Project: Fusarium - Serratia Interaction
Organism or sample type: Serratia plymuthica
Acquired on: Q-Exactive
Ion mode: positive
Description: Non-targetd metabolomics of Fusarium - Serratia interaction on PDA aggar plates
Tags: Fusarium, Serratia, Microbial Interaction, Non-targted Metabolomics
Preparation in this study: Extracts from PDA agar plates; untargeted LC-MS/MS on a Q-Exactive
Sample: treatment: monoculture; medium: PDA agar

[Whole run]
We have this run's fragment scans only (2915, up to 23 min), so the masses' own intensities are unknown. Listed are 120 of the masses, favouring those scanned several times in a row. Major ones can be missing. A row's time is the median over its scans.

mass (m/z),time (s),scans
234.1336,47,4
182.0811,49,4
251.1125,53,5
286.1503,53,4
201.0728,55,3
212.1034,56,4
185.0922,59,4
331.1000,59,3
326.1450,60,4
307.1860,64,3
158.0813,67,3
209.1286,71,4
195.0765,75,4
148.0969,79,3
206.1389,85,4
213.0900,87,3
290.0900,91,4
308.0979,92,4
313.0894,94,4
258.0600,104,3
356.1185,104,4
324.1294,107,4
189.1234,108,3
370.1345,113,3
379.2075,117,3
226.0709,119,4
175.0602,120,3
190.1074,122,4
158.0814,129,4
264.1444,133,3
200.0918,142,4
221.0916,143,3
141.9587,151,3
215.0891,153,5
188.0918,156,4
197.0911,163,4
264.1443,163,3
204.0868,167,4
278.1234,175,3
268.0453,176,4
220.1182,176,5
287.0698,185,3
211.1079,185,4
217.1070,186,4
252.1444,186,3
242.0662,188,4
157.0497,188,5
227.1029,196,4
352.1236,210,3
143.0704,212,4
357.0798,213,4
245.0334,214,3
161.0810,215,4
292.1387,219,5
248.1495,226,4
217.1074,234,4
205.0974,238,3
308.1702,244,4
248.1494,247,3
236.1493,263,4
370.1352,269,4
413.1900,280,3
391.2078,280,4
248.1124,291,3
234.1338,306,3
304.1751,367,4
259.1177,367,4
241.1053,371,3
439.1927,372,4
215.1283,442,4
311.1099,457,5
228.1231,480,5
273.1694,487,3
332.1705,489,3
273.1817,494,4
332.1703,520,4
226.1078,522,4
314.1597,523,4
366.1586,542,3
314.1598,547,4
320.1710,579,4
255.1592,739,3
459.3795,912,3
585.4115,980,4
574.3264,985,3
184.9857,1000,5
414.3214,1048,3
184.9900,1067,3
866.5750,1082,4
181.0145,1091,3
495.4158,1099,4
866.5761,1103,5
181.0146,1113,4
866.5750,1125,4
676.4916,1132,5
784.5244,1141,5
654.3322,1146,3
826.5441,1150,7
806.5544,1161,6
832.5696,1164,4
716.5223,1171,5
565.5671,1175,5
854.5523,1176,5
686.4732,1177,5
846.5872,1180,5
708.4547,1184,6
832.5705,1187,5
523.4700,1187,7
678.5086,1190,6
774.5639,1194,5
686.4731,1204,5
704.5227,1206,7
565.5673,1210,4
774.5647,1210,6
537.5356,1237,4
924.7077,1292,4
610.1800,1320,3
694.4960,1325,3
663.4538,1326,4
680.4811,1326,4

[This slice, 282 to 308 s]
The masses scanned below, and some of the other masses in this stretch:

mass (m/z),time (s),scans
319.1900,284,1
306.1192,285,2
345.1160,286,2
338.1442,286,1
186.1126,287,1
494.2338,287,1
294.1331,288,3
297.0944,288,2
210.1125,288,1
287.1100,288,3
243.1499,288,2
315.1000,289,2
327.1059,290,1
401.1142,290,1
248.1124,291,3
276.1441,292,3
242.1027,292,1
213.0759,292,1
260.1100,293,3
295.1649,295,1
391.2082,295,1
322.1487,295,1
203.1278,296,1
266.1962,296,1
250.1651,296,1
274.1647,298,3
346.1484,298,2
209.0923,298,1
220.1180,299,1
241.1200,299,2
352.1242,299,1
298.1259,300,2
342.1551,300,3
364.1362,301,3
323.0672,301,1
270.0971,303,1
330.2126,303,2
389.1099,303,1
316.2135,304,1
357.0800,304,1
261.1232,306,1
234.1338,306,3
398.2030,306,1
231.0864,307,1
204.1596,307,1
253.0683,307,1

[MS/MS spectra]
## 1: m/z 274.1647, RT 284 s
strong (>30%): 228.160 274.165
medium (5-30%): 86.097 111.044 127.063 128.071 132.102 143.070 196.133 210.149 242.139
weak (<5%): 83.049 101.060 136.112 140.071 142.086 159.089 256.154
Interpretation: C13H24NO5+; most likely C13H23NO5 as [M+H]+. No structure assigned. Confidence 0.99. Likely class: Carboxylic acids and derivatives.
Peaks:
- 86.097: C5H12N+
- 111.044: C6H7O2+
- 128.071: C6H10NO2+
- 132.102: C6H14NO2+
- 143.070: C7H11O3+
- 196.133: C11H18NO2+ (loss of C2H6O3)
- 210.149: C12H20NO2+ (loss of CH2O2 + H2O)
- 228.160: C12H22NO3+ (loss of CH2O2)
- 242.139: C12H20NO4+ (loss of CH4O)
- 274.165: precursor

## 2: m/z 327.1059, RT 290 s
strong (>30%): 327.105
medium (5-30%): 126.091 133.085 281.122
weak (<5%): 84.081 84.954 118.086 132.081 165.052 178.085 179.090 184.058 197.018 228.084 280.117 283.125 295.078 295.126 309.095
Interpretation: Neutral losses: H2O to 309.095. By mass alone: 132.081 C9H10N+, 118.086 C5H12NO2+, 84.081 C5H10N+. No confident formula. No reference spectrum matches.

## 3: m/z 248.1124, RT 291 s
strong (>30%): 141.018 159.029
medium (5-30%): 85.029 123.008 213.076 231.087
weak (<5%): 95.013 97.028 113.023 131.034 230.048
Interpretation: C10H18NO6+; most likely C10H14O6 as [M+NH4]+. No structure assigned. Much of the strong signal is not assigned to this ion.

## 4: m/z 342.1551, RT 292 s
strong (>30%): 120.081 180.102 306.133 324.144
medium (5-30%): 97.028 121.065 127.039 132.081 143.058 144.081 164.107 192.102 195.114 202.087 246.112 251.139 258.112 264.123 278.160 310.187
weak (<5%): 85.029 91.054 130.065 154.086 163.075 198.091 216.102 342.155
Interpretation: Level 3: related to the [M+H]+ ion of a known compound, O=CC(NC(Cc1ccccc1)C(=O)O)C(O)C(O)C(O)CO, with +CH2 (+14.0157 Da). So [M+H]+ of C16H23NO7. Treat the relationship as a lead only.
Peaks:
- 85.029: C4H5O2+
- 91.054: C7H7+
- 97.028: C5H5O2+
- 120.081: C8H10N+
- 121.065: C8H9O+
- 127.039: C6H7O3+
- 130.065: C9H8N+
- 132.081: C9H10N+
- 144.081: C10H10N+
- 163.075: C10H11O2+
- 180.102: C10H14NO2+
- 192.102: C11H14NO2+
- 198.091: C13H12NO+
- 216.102: C13H14NO2+
- 246.112: C14H16NO3+
- 258.112: C15H16NO3+
- 264.123: C14H18NO4+ (loss of C2H6O3)
- 306.133: C16H20NO5+ (loss of 2 H2O)
- 324.144: C16H22NO6+ (loss of H2O)
- 342.155: precursor

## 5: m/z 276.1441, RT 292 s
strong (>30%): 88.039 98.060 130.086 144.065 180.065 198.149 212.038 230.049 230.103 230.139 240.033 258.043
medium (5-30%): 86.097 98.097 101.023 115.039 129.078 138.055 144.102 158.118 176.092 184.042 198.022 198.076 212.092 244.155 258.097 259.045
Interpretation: C12H22NO6+; most likely C12H21NO6 as [M+H]+. No structure assigned. Confidence 0.90. Likely class: Carboxylic acids and derivatives. This scan alone may not settle the call.
Peaks:
- 86.097: C5H12N+
- 88.039: C3H6NO2+
- 98.060: C5H8NO+
- 98.097: C6H12N+
- 101.023: C4H5O3+
- 115.039: C5H7O3+
- 130.086: C6H12NO2+
- 138.055: C7H8NO2+
- 144.065: C6H10NO3+
- 144.102: C7H14NO2+
- 158.118: C8H16NO2+
- 176.092: C7H14NO4+
- 180.065: C9H10NO3+
- 198.076: C9H12NO4+
- 198.149: C11H20NO2+ (loss of CH2O4)
- 212.092: C10H14NO4+
- 230.103: C10H16NO5+ (loss of C2H6O)
- 230.139: C11H20NO4+ (loss of CH2O2)

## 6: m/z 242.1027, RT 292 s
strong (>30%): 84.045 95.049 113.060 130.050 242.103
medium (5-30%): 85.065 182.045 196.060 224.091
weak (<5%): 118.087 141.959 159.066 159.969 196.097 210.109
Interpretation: C11H16NO5+; most likely C11H15NO5 as [M+H]+. No structure assigned. Confidence 0.84. Likely class: Carboxylic acids and derivatives.
Peaks:
- 84.045: C4H6NO+
- 85.065: C5H9O+
- 95.049: C6H7O+
- 113.060: C6H9O2+
- 130.050: C5H8NO3+
- 159.066: C7H11O4+ (loss of C4H5NO)
- 182.045: C8H8NO4+ (loss of C3H8O)
- 196.060: C9H10NO4+ (loss of C2H6O)
- 196.097: C10H14NO3+ (loss of CH2O2)
- 224.091: C11H14NO4+ (loss of H2O)
- 242.103: precursor
Structure candidates for C11H15NO5 [M+H]+, most likely first:
- CC(=O)CCCC(=O)N1C(=O)CCC1C(=O)O (in silico) 0.08
- 2-(hex-5-ynoylamino)pentanedioic acid, C#CCCCC(=O)NC(CCC(=O)O)C(=O)O 0.08
- not listed 0.84

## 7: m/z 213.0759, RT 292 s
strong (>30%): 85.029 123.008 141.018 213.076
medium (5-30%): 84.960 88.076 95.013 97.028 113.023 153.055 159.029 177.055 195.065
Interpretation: Appears at about the same time as scan 3, and the two masses fit one molecule, C10H14O6, as [M+NH4]+ there and [M+H-H2O]+ here. So this ion is probably C10H13O5+.
Peaks:
- 85.029: C4H5O2+
- 95.013: C5H3O2+
- 97.028: C5H5O2+
- 113.023: C5H5O3+
- 141.018: C6H5O4+ (loss of C4H8O)
- 153.055: C8H9O3+ (loss of C2H4O2)
- 159.029: C6H7O5+ (loss of C4H6)
- 177.055: C10H9O3+ (loss of 2 H2O)
- 195.065: C10H11O4+ (loss of H2O)
- 213.076: precursor

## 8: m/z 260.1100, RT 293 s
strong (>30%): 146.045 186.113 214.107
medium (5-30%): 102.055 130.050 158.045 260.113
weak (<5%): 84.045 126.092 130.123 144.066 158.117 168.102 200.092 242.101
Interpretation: By mass alone: 102.055 C4H8NO2+. No confident formula. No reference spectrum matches.

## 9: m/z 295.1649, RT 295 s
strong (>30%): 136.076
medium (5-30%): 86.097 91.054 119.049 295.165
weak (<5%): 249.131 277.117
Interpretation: [M+H]+ of C15H22N2O4: H-Tyr-Leu-OH, CC(C)CC(NC(=O)C(N)Cc1ccc(O)cc1)C(=O)O, or an isomer much like it. Confidence 0.93.
Peaks:
- 86.097: C5H12N+
- 91.054: C7H7+
- 119.049: C8H7O+
- 136.076: C8H10NO+
- 295.165: precursor
Structure candidates for C15H22N2O4 [M+H]+, most likely first:
- H-Tyr-Leu-OH, CC(C)CC(NC(=O)C(N)Cc1ccc(O)cc1)C(=O)O 0.40
- H-Tyr-Ile-OH, CCC(C)C(NC(=O)C(N)Cc1ccc(O)cc1)C(=O)O 0.09
- not listed 0.51

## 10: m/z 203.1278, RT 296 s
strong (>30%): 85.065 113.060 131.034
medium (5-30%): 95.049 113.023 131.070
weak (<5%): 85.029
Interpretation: Composition C10H19O4+; not identified further. Confidence 1.00.
Peaks:
- 85.065: C5H9O+
- 95.049: C6H7O+
- 113.060: C6H9O2+ (loss of C4H10O2)
- 131.034: C5H7O4+ (loss of C5H12)
- 131.070: C6H11O3+ (loss of C4H8O)

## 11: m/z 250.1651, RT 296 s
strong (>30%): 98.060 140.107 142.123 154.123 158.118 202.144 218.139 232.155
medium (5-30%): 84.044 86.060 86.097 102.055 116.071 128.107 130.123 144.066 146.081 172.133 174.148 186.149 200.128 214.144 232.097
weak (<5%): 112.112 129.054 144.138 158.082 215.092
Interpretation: C11H24NO5+; most likely C11H23NO5 as [M+H]+. No structure assigned. Confidence 0.99.
Peaks:
- 84.044: C4H6NO+
- 86.060: C4H8NO+
- 86.097: C5H12N+
- 98.060: C5H8NO+
- 102.055: C4H8NO2+
- 116.071: C5H10NO2+
- 128.107: C7H14NO+
- 130.123: C7H16NO+
- 140.107: C8H14NO+
- 142.123: C8H16NO+
- 146.081: C6H12NO3+
- 154.123: C9H16NO+
- 158.118: C8H16NO2+ (loss of C3H8O3)
- 172.133: C9H18NO2+ (loss of C2H6O3)
- 174.148: C9H20NO2+ (loss of C2H4O3)
- 186.149: C10H20NO2+ (loss of CH2O2 + H2O)
- 200.128: C10H18NO3+
- 202.144: C10H20NO3+ (loss of CH4O2)
- 214.144: C11H20NO3+ (loss of 2 H2O)
- 218.139: C10H20NO4+ (loss of CH4O)
- 232.155: C11H22NO4+ (loss of H2O)

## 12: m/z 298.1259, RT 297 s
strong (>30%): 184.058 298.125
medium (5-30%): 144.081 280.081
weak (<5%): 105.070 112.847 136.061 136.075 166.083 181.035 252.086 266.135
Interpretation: Tentative composition C12H21NNaO6+. Confidence 0.68. Likely class: Carboxylic acids and derivatives.
Peaks:
- 136.061: C4H10NO4+
- 144.081: C10H10N+
- 184.058: C6H11NNaO4+
- 298.125: precursor

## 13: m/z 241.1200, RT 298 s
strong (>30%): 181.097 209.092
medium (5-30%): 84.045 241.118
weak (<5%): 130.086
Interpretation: C11H17N2O4+; most likely C11H16N2O4 as [M+H]+. No structure assigned. Confidence 0.71.
Peaks:
- 84.045: C4H6NO+
- 181.097: C9H13N2O2+ (loss of C2H4O2)
- 209.092: C10H13N2O3+ (loss of CH4O)
- 241.118: precursor

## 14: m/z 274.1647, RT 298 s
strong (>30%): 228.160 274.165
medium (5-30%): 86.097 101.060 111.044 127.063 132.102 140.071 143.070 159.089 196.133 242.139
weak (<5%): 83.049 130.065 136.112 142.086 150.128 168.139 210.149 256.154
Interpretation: C13H24NO5+; most likely C13H23NO5 as [M+H]+. No structure assigned. Confidence 0.99.
Peaks:
- 86.097: C5H12N+
- 101.060: C5H9O2+
- 111.044: C6H7O2+
- 132.102: C6H14NO2+
- 140.071: C7H10NO2+
- 143.070: C7H11O3+
- 196.133: C11H18NO2+ (loss of C2H6O3)
- 210.149: C12H20NO2+ (loss of CH2O2 + H2O)
- 228.160: C12H22NO3+ (loss of CH2O2)
- 242.139: C12H20NO4+ (loss of CH4O)
- 274.165: precursor

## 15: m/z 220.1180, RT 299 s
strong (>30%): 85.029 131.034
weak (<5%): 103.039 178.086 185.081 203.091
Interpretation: C9H18NO5+; most likely C9H14O5 as [M+NH4]+. No structure assigned. Confidence 0.94.
Peaks:
- 85.029: C4H5O2+
- 131.034: C5H7O4+ (loss of C4H11NO)
- 185.081: C9H13O4+ (loss of H2O + NH3)

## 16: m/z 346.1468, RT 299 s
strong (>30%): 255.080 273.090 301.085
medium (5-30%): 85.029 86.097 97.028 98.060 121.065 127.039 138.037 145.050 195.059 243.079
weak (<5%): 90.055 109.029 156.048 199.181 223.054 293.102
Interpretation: By mass alone: 98.060 C5H8NO+, 97.028 C5H5O2+, 86.097 C5H12N+, 85.029 C4H5O2+. No confident formula. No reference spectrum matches.

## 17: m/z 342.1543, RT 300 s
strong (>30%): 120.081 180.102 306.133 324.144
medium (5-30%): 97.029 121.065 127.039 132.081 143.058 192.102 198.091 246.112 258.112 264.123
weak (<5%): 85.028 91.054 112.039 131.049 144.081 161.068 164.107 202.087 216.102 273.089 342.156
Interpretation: Level 3: related to the [M+H]+ ion of a known compound, O=CC(NC(Cc1ccccc1)C(=O)O)C(O)C(O)C(O)CO, with +CH2 (+14.0157 Da). Ion C16H24NO7+, neutral C16H23NO7. Treat the relationship as a lead only.
Peaks:
- 85.028: C4H5O2+
- 91.054: C7H7+
- 97.029: C5H5O2+
- 120.081: C8H10N+
- 121.065: C8H9O+
- 127.039: C6H7O3+
- 131.049: C9H7O+
- 132.081: C9H10N+
- 144.081: C10H10N+
- 180.102: C10H14NO2+
- 192.102: C11H14NO2+
- 198.091: C13H12NO+
- 216.102: C13H14NO2+
- 246.112: C14H16NO3+
- 258.112: C15H16NO3+
- 264.123: C14H18NO4+ (loss of C2H6O3)
- 306.133: C16H20NO5+ (loss of 2 H2O)
- 324.144: C16H22NO6+ (loss of H2O)
- 342.156: precursor

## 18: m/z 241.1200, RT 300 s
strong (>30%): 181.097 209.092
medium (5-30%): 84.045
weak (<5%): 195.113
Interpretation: Composition C11H17N2O4+; not identified further. Confidence 1.00.
Peaks:
- 84.045: C4H6NO+
- 181.097: C9H13N2O2+ (loss of C2H4O2)
- 209.092: C10H13N2O3+ (loss of CH4O)

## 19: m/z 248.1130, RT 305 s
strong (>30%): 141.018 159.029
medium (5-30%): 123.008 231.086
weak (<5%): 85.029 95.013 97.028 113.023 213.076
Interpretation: C10H18NO6+; most likely C10H14O6 as [M+NH4]+. No structure assigned. Much of the strong signal is not assigned to this ion.

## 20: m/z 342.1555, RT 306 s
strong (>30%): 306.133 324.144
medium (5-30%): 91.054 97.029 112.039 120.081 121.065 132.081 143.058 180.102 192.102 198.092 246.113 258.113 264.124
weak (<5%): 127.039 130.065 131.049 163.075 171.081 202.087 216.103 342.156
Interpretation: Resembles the [M+H]+ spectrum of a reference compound (O=CC(NC(Cc1ccccc1)C(=O)O)C(O)C(O)C(O)CO, m/z 328.1391); the precursor differs by +CH2. Likely C16H23NO7, observed as [M+H]+. Treat the relationship as a lead only.
Peaks:
- 91.054: C7H7+
- 97.029: C5H5O2+
- 120.081: C8H10N+
- 121.065: C8H9O+
- 127.039: C6H7O3+
- 130.065: C9H8N+
- 131.049: C9H7O+
- 132.081: C9H10N+
- 163.075: C10H11O2+
- 180.102: C10H14NO2+
- 192.102: C11H14NO2+
- 198.092: C13H12NO+
- 216.103: C13H14NO2+
- 246.113: C14H16NO3+
- 258.113: C15H16NO3+
- 264.124: C14H18NO4+ (loss of C2H6O3)
- 306.133: C16H20NO5+ (loss of 2 H2O)
- 324.144: C16H22NO6+ (loss of H2O)
- 342.156: precursor

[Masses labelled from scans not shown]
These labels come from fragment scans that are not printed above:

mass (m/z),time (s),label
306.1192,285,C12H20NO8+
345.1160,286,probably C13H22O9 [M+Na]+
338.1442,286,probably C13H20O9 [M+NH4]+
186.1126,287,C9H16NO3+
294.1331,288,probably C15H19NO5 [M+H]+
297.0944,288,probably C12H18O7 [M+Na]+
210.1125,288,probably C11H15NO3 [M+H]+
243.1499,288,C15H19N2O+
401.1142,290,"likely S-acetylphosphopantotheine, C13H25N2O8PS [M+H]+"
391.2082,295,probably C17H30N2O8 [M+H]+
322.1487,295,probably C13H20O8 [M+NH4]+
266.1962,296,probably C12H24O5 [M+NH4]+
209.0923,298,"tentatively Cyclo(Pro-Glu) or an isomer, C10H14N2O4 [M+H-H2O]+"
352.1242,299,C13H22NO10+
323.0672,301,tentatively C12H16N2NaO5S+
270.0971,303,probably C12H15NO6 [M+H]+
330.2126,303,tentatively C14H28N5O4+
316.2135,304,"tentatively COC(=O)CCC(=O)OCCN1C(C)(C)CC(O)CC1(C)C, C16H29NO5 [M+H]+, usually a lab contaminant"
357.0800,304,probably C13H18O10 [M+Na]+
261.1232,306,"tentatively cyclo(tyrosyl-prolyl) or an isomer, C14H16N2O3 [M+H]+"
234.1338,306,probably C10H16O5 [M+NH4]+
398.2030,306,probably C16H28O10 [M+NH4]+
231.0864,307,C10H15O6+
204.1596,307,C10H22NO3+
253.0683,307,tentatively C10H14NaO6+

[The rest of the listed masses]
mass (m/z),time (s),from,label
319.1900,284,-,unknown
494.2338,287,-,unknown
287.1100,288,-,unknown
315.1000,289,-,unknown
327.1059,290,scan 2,unknown
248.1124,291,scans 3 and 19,probably C10H14O6 [M+NH4]+ (the spectrum may be mixed)
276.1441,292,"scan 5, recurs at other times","probably C12H21NO6 [M+H]+ (perhaps background, or a peak's tail)"
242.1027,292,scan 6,probably C11H15NO5 [M+H]+
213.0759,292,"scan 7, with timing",probably [M+H-H2O]+ of the molecule that gives 248.1124 (C10H14O6)
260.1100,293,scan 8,unknown
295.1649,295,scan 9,"H-Tyr-Leu-OH or an isomer, C15H22N2O4 [M+H]+"
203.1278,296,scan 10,C10H19O4+
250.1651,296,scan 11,probably C11H23NO5 [M+H]+
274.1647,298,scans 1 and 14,probably C13H23NO5 [M+H]+
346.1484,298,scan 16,unknown
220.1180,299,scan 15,probably C9H14O5 [M+NH4]+
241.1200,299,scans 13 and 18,probably C11H16N2O4 [M+H]+
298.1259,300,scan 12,tentatively C12H21NNaO6+
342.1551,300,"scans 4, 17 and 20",probably C16H23NO7 [M+H]+
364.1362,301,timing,probably [M+Na]+ of the molecule that gives 342.1551 (C16H23NO7)
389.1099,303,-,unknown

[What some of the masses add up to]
- At 291 s, 2 masses probably come from one molecule, C10H14O6: 248.1124 [M+NH4]+ and 213.0759 [M+H-H2O]+.
- At 300 s, 2 masses probably come from one molecule, C16H23NO7: 342.1551 [M+H]+ and 364.1362 [M+Na]+.